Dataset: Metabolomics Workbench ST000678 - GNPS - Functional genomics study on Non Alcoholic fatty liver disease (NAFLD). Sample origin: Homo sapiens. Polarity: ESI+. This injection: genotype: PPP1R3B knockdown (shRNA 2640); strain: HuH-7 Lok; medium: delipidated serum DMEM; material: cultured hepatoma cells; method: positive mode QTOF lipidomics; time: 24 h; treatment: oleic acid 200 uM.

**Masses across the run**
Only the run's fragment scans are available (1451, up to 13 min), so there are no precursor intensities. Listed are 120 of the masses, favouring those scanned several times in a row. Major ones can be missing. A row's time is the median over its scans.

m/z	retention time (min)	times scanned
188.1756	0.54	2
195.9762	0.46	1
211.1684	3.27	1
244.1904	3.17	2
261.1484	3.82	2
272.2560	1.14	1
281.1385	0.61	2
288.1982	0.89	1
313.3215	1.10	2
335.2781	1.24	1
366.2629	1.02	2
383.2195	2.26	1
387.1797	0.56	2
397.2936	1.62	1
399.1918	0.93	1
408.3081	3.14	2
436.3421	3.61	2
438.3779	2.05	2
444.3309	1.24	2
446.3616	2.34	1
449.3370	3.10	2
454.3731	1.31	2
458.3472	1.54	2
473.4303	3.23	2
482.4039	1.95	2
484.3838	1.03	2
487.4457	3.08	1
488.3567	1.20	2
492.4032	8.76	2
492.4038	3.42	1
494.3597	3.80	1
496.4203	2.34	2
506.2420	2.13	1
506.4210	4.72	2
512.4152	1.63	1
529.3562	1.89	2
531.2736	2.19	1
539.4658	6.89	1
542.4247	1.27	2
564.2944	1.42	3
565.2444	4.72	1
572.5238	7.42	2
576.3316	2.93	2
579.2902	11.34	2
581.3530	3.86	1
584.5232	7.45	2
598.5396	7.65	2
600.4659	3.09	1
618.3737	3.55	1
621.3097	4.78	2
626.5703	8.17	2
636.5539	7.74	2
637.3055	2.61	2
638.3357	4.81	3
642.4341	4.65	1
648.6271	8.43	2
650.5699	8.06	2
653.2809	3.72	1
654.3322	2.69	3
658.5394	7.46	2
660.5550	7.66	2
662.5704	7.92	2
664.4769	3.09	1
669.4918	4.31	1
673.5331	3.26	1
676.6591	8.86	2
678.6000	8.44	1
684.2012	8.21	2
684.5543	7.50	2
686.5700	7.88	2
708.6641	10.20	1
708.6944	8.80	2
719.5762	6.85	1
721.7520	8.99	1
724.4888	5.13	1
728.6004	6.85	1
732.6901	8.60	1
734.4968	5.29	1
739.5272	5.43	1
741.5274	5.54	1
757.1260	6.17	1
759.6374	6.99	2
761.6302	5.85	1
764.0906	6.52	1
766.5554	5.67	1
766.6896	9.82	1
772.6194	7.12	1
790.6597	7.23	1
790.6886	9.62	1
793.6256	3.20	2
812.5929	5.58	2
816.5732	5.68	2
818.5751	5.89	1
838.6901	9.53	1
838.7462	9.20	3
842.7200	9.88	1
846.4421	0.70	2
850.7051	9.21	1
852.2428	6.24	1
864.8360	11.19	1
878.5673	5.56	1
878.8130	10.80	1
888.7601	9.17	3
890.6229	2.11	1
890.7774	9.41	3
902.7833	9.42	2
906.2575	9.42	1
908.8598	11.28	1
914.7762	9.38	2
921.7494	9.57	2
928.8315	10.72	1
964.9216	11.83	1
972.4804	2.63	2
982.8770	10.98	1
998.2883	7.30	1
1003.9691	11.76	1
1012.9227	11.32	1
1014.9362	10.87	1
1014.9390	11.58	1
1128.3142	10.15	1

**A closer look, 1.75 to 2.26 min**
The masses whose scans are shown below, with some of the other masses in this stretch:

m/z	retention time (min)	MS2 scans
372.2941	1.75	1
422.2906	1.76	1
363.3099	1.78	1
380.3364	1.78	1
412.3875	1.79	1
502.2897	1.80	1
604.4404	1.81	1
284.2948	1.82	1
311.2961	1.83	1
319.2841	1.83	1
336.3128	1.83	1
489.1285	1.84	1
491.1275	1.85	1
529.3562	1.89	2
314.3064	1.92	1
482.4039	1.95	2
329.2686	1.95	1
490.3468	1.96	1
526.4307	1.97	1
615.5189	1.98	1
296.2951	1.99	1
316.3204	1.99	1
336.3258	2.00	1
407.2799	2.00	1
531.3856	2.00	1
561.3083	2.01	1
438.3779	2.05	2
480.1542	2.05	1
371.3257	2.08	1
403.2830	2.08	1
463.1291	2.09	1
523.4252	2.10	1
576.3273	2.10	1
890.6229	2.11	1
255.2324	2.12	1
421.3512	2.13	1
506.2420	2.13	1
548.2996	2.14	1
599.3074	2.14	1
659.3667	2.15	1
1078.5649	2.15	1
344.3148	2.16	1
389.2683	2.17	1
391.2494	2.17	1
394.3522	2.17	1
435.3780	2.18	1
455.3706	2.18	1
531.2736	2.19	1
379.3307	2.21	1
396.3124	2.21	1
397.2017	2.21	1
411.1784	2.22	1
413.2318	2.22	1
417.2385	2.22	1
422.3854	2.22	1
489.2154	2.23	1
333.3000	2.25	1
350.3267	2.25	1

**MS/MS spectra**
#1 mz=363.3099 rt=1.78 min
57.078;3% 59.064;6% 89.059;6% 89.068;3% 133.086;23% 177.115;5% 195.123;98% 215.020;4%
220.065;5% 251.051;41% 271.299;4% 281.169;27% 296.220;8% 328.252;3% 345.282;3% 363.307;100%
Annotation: Small ions: 133.086 C6H13O3+, 89.059 C4H9O2+. Possible markers: 133.086 (polyethylene glycol unit). No confident formula. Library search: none.

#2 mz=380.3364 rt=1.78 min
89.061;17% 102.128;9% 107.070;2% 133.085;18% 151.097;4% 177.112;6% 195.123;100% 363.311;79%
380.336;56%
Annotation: [M+NH4]+ of C20H42O5; probably 3,6,9,12-Tetraoxatetracosan-1-ol, CCCCCCCCCCCCOCCOCCOCCOCCO or a near isomer. (p = 0.79). Class: Organooxygen compounds.
Annotated peaks: 380.336: precursor; 363.311: C20H43O5+ (loss of NH3); 195.123: C8H19O5+; 151.097: C6H15O4+

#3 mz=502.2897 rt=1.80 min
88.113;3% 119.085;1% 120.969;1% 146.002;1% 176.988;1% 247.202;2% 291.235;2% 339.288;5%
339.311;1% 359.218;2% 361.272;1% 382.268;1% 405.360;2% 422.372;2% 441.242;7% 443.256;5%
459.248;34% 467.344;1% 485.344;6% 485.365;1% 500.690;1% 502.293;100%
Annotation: Level 3: C23H46NO7P | [M+Na]+ | LPE 18:1 or isomer. Double-bond position and branching are not determined. Belongs to lysophosphatidylethanolamine.
Annotated peaks: 502.293: precursor; 459.248: C21H41NaO7P+ (loss of C2H5N); 361.272: C21H38NaO3+; 120.969: C2H2O4P+

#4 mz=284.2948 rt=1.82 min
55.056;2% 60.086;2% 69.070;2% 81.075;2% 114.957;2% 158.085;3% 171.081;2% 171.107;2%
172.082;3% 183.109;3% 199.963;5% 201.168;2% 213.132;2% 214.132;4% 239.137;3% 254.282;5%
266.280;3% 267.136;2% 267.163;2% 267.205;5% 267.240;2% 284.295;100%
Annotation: Best ion formula, uncertain: C18H38NO+.

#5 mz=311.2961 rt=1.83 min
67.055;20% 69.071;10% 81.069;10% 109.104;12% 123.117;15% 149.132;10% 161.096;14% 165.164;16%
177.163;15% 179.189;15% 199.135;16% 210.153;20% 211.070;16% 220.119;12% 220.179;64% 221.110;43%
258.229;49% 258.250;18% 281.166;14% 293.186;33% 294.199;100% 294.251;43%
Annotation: Small ions: 165.164 C12H21+, 123.117 C9H15+, 69.071 C5H9+, 67.055 C5H7+. No confident formula. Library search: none.

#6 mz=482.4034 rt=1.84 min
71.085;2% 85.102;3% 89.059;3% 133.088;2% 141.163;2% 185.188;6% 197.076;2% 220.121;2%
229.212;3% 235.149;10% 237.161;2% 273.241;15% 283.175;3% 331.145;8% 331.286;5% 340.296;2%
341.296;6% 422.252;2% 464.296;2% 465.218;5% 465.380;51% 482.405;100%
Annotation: C25H56NO7+; most likely C25H52O7 as [M+NH4]+. No structure assigned. A better scan would help confirm this. (p = 0.80).
Annotated peaks: 482.405: precursor; 465.380: C25H53O7+ (loss of NH3); 283.175: C12H27O7+; 85.102: C6H13+
Candidates for C25H52O7 [M+NH4]+, with the chance of each: CCCCCCCCCCCCCOCCOCCOCCOCCOCCOCCO, p=0.18; CCCCCCCCCCCC(C)OCCOCCOCCOCCOCCOCCO (in silico), p=0.08; other, p=0.74

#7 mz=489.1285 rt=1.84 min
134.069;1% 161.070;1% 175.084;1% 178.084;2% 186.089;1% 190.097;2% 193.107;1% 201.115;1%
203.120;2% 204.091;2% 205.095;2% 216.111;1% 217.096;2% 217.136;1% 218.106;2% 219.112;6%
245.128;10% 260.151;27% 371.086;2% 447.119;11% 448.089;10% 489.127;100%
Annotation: [M+H]+ of C21H21ClN6O6, probably C=CCN(CC=C)c1cc(NC(C)=O)c(N=Nc2c(Cl)cc([N+](=O)[O-])cc2[N+](=O)[O-])cc1OC. (p = 0.74).
Annotated peaks: 489.127: precursor; 448.089: C18H17ClN6O6+•; 447.119: C19H20ClN6O5+ (loss of C2H2O); 260.151: C13H18N5O+; 205.095: C6H14ClN6+; 190.097: C10H12N3O+
Candidates for C21H21ClN6O6 [M+H]+, with the chance of each: C=CCN(CC=C)c1cc(NC(C)=O)c(N=Nc2c(Cl)cc([N+](=O)[O-])cc2[N+](=O)[O-])cc1OC, p=0.74; other, p=0.26

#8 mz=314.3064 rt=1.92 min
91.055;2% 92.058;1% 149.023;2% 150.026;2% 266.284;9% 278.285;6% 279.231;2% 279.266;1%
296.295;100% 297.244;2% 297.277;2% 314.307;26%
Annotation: C19H40NO2+; most likely C19H39NO2 as [M+H]+. No structure assigned. (p = 0.97).
Annotated peaks: 314.307: precursor; 296.295: C19H38NO+ (loss of H2O); 278.285: C19H36N+ (loss of 2 H2O); 266.284: C18H36N+ (loss of CH4O2)

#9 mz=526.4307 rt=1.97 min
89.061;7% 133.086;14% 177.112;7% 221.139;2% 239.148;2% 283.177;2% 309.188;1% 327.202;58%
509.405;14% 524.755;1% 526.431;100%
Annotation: C27H60NO8+; most likely C27H56O8 as [M+NH4]+. No structure assigned. (p = 0.92). Class: Organooxygen compounds.
Annotated peaks: 526.431: precursor; 509.405: C27H57O8+ (loss of NH3); 327.202: C14H31O8+; 283.177: C12H27O7+

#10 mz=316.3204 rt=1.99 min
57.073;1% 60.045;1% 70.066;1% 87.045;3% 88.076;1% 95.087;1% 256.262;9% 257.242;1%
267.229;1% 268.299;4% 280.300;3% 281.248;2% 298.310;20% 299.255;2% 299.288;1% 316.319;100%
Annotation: C19H42NO2+; most likely C19H41NO2 as [M+H]+. No structure assigned. (p = 0.98).
Annotated peaks: 316.319: precursor; 298.310: C19H40NO+ (loss of H2O); 280.300: C19H38N+ (loss of 2 H2O); 268.299: C18H38N+ (loss of CH4O2); 256.262: C16H34NO+ (loss of C3H8O); 95.087: C7H11+; 88.076: C4H10NO+; 87.045: C4H7O2+

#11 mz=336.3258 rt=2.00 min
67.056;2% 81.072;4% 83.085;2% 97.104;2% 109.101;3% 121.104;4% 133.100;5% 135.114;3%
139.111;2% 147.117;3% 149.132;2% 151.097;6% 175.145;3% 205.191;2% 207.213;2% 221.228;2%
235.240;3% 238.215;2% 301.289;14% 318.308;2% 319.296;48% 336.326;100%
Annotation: Best ion formula, uncertain: C22H42NO+.

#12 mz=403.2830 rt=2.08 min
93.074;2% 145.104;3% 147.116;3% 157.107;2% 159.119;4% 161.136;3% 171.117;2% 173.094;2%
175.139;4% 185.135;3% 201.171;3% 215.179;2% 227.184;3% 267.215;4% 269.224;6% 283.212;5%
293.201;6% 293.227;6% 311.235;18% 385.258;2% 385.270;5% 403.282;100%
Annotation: Composition C25H39O4+; not identified further.

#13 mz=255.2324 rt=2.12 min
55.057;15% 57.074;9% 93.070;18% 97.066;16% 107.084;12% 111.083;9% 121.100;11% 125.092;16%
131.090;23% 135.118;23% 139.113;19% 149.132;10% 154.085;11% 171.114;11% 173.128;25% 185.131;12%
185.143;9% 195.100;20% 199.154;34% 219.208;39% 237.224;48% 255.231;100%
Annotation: Composition C16H31O2+; not identified further.

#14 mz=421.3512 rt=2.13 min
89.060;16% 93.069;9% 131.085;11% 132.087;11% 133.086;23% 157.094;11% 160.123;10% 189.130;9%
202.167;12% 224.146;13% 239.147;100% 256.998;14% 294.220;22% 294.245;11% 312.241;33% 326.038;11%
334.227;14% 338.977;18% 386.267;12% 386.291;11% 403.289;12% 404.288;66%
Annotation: Best ion formula, uncertain: C23H49O6+.

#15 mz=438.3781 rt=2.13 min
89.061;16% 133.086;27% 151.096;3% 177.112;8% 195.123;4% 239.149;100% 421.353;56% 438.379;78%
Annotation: C23H52NO6+; most likely C23H48O6 as [M+NH4]+. No structure assigned. (p = 0.98). Class: Organooxygen compounds.
Annotated peaks: 438.379: precursor; 421.353: C23H49O6+ (loss of NH3); 239.149: C10H23O6+
Candidates for C23H48O6 [M+NH4]+, with the chance of each: 2-[2-[2-[2-(2-tridecoxyethoxy)ethoxy]ethoxy]ethoxy]ethanol, CCCCCCCCCCCCCOCCOCCOCCOCCOCCO, p=0.20; CCCCCCCCCCCC(C)OCCOCCOCCOCCOCCO (in silico), p=0.08; CC(C)CC(C)CCCC(C)CCOCCOCCOCCOCCOCCO, p=0.03; other, p=0.69

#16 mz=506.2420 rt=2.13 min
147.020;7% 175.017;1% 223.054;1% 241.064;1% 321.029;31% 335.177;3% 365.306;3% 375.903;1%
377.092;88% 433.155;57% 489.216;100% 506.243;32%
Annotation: C23H42NO7P2+; most likely C23H38O7P2 as [M+NH4]+. No structure assigned. (p = 0.81).
Annotated peaks: 506.243: precursor; 489.216: C23H39O7P2+ (loss of NH3); 433.155: C19H31O7P2+ (loss of C4H11N); 377.092: C15H23O7P2+; 321.029: C11H15O7P2+; 147.020: C5H8O3P+
Candidates for C23H38O7P2 [M+NH4]+, with the chance of each: CC(C)(C)c1cc(C(C)(C)C)c(OP2OCC3(CO2)COP(=O)(O)OC3)c(C(C)(C)C)c1 (in silico), p=0.18; other, p=0.82

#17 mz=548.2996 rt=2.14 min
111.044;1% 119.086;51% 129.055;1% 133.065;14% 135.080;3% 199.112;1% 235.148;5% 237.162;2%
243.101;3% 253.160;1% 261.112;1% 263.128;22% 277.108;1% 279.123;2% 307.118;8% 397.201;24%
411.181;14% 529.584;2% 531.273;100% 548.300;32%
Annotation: C33H42NO6+; most likely C33H38O6 as [M+NH4]+. No structure assigned. (p = 0.90).
Annotated peaks: 548.300: precursor; 531.273: C33H39O6+ (loss of NH3); 411.181: C24H27O6+; 397.201: C24H29O5+; 307.118: C16H19O6+; 263.128: C15H19O4+; 235.148: C18H19+; 133.065: C9H9O+; 119.086: C9H11+

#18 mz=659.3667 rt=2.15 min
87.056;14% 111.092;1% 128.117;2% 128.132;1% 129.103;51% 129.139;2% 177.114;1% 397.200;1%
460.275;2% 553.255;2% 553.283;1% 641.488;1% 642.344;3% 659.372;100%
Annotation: Small ions: 129.103 C6H13N2O+, 87.056 C3H7N2O+. No confident formula. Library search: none.

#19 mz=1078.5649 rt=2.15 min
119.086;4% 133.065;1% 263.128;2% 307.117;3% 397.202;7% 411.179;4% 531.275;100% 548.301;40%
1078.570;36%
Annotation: Elutes with scan 17, and the two masses fit one molecule, C33H38O6, as [M+NH4]+ there and [2M+NH4]+ here. The ion is then C66H80NO12+.

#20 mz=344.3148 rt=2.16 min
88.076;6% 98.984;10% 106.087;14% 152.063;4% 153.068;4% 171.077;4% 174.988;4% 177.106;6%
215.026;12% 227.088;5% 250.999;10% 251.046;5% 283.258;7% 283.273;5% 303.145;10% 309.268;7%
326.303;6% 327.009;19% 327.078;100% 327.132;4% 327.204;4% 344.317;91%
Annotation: Composition C20H42NO3+; not identified further.

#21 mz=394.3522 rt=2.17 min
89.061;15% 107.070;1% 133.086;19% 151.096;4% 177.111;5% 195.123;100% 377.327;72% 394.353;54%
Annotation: C21H48NO5+; most likely C21H44O5 as [M+NH4]+. No structure assigned. (p = 0.95).
Annotated peaks: 394.353: precursor; 377.327: C21H45O5+ (loss of NH3); 195.123: C8H19O5+; 151.096: C6H15O4+
Candidates for C21H44O5 [M+NH4]+, with the chance of each: 2-[2-[2-(2-tridecoxyethoxy)ethoxy]ethoxy]ethanol, CCCCCCCCCCCCCOCCOCCOCCOCCO, p=0.26; 2-[2-[2-[2-(11-methyldodecoxy)ethoxy]ethoxy]ethoxy]ethanol, CC(C)CCCCCCCCCCOCCOCCOCCOCCO, p=0.03; other, p=0.71

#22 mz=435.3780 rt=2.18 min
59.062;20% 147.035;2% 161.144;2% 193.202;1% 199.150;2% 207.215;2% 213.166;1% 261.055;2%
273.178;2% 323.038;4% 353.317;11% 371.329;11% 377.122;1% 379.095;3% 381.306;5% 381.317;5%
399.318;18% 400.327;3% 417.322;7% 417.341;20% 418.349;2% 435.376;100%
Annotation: Composition C23H51N2O5+; not identified further. Another ion of the same compound would help confirm this.

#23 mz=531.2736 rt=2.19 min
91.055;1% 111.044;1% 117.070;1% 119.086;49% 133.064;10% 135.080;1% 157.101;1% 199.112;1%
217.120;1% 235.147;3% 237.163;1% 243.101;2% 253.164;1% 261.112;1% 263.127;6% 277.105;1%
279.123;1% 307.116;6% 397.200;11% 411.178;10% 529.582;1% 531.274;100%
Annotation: Appears at about the same time as scan 17, and the two masses fit one molecule, C33H38O6, as [M+NH4]+ there and [M+H]+ here. The ion is then C33H39O6+.
Annotated peaks: 531.274: precursor; 411.178: C24H27O6+; 397.200: C24H29O5+; 307.116: C16H19O6+; 263.127: C15H19O4+; 243.101: C15H15O3+; 235.147: C18H19+; 133.064: C9H9O+; 119.086: C9H11+

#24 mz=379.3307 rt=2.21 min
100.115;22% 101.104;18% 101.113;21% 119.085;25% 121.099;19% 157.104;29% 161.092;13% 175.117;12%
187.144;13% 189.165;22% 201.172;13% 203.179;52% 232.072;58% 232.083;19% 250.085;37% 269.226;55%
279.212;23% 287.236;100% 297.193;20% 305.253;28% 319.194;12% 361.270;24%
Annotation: Small ions: 161.092 C6H13N2O3+. No confident formula. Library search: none.

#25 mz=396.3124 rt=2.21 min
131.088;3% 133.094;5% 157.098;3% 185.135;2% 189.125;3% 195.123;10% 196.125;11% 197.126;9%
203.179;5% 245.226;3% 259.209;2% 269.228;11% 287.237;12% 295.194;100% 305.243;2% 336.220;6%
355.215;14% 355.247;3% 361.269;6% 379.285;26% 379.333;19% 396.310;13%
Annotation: Best ion formula, uncertain: C23H42NO4+. A better scan would help confirm this. Much of the strong signal is not assigned to this ion.

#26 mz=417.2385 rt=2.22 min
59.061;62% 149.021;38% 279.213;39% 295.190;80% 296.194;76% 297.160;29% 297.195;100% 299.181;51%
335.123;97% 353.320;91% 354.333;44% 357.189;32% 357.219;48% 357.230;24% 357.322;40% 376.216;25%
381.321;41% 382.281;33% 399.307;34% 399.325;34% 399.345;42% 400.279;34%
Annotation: Neutral losses: C2H4O2 to 357.219. Small ions: 59.061 C2H7N2+. No confident formula. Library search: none.

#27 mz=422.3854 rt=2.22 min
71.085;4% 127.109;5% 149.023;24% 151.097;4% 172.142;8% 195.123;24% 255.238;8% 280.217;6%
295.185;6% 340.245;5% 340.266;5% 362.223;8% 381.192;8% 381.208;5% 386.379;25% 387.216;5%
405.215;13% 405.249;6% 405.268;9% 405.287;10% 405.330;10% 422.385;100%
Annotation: Small ions: 71.085 C5H11+. No confident formula. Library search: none.

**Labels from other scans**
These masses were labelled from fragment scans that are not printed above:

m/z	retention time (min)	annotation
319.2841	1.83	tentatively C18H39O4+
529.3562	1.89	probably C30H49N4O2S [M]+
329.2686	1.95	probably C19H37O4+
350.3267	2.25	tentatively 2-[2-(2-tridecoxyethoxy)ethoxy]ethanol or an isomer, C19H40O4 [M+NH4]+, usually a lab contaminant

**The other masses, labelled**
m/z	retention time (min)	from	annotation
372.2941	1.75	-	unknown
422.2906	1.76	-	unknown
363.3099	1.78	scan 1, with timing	probably [M+H]+ of the molecule that gives 380.3364 (likely 3,6,9,12-Tetraoxatetracosan-1-ol or an isomer), usually a lab contaminant
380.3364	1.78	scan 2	likely 3,6,9,12-Tetraoxatetracosan-1-ol or an isomer, C20H42O5 [M+NH4]+, usually a lab contaminant
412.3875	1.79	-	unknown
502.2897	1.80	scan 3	tentatively LPE 18:1 or an isomer, C23H46NO7P [M+Na]+
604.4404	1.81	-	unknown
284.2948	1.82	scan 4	tentatively C18H38NO+
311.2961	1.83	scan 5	unknown
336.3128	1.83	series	likely a PEG-type polymer or detergent, in a series 44.026 Da apart in neutral mass
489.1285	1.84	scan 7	likely C=CCN(CC=C)c1cc(NC(C)=O)c(N=Nc2c(Cl)cc([N+](=O)[O-])cc2[N+](=O)[O-])cc1OC, C21H21ClN6O6 [M+H]+, usually a lab contaminant
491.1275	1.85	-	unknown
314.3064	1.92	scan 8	probably C19H39NO2 [M+H]+
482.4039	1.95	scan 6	probably C25H52O7 [M+NH4]+, in a PEG-type series, so probably a contaminant
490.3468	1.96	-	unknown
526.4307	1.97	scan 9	probably C27H56O8 [M+NH4]+, in a PEG-type series, so probably a contaminant
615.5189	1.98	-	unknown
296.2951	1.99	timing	probably [M+H-H2O]+ of the molecule that gives 314.3064 (C19H39NO2)
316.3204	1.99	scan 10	probably C19H41NO2 [M+H]+
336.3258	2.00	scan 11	tentatively C22H42NO+
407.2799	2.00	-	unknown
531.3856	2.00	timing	probably [M+Na]+ of the molecule that gives 526.4307 (C27H56O8), in a PEG-type series, so probably a contaminant
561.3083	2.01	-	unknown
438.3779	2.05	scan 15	probably C23H48O6 [M+NH4]+, in a PEG-type series, so probably a contaminant
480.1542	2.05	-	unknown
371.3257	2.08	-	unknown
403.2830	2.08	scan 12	probably C25H39O4+
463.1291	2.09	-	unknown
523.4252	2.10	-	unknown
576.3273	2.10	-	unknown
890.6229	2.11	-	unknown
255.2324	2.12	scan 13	probably C16H31O2+
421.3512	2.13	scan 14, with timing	probably [M+H]+ of the molecule that gives 438.3779 (C23H48O6), in a PEG-type series, so probably a contaminant
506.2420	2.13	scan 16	probably C23H38O7P2 [M+NH4]+
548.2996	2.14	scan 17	probably C33H38O6 [M+NH4]+
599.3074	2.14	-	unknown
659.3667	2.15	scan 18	unknown
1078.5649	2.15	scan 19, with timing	probably [2M+NH4]+ of the molecule that gives 548.2996 (C33H38O6)
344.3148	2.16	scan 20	probably C20H42NO3+
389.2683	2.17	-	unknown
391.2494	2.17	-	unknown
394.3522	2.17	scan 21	probably C21H44O5 [M+NH4]+, in a PEG-type series, so probably a contaminant
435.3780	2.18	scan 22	probably C23H51N2O5+
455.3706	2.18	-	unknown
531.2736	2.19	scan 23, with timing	probably [M+H]+ of the molecule that gives 548.2996 (C33H38O6)
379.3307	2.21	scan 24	unknown
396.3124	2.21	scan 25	tentatively C23H42NO4+ (the spectrum may be mixed)
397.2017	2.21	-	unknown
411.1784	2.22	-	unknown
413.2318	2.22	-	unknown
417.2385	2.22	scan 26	unknown
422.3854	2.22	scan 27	unknown
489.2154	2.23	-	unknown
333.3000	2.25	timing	probably [M+H]+ of the molecule that gives 350.3267 (tentatively 2-[2-(2-tridecoxyethoxy)ethoxy]ethanol or an isomer), usually a lab contaminant

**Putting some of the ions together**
- At 1.78 min, 2 masses probably come from one molecule, likely 3,6,9,12-Tetraoxatetracosan-1-ol or an isomer (C20H42O5), usually a lab contaminant: 380.3364 [M+NH4]+ and 363.3099 [M+H]+.
- At 1.92 min, 2 masses probably come from one molecule, C19H39NO2: 314.3064 [M+H]+ and 296.2951 [M+H-H2O]+.
- At 1.97 min, 2 masses probably come from one molecule, C27H56O8, in a PEG-type series, so probably a contaminant: 526.4307 [M+NH4]+ and 531.3856 [M+Na]+.
- At 2.05 min, 2 masses probably come from one molecule, C23H48O6, in a PEG-type series, so probably a contaminant: 438.3779 [M+NH4]+ and 421.3512 [M+H]+.
- At 2.14 min, 3 masses probably come from one molecule, C33H38O6: 548.2996 [M+NH4]+, 531.2736 [M+H]+ and 1078.5649 [2M+NH4]+.
- At 2.25 min, 2 masses probably come from one molecule, tentatively 2-[2-(2-tridecoxyethoxy)ethoxy]ethanol or an isomer (C19H40O4), usually a lab contaminant: 350.3267 [M+NH4]+ and 333.3000 [M+H]+.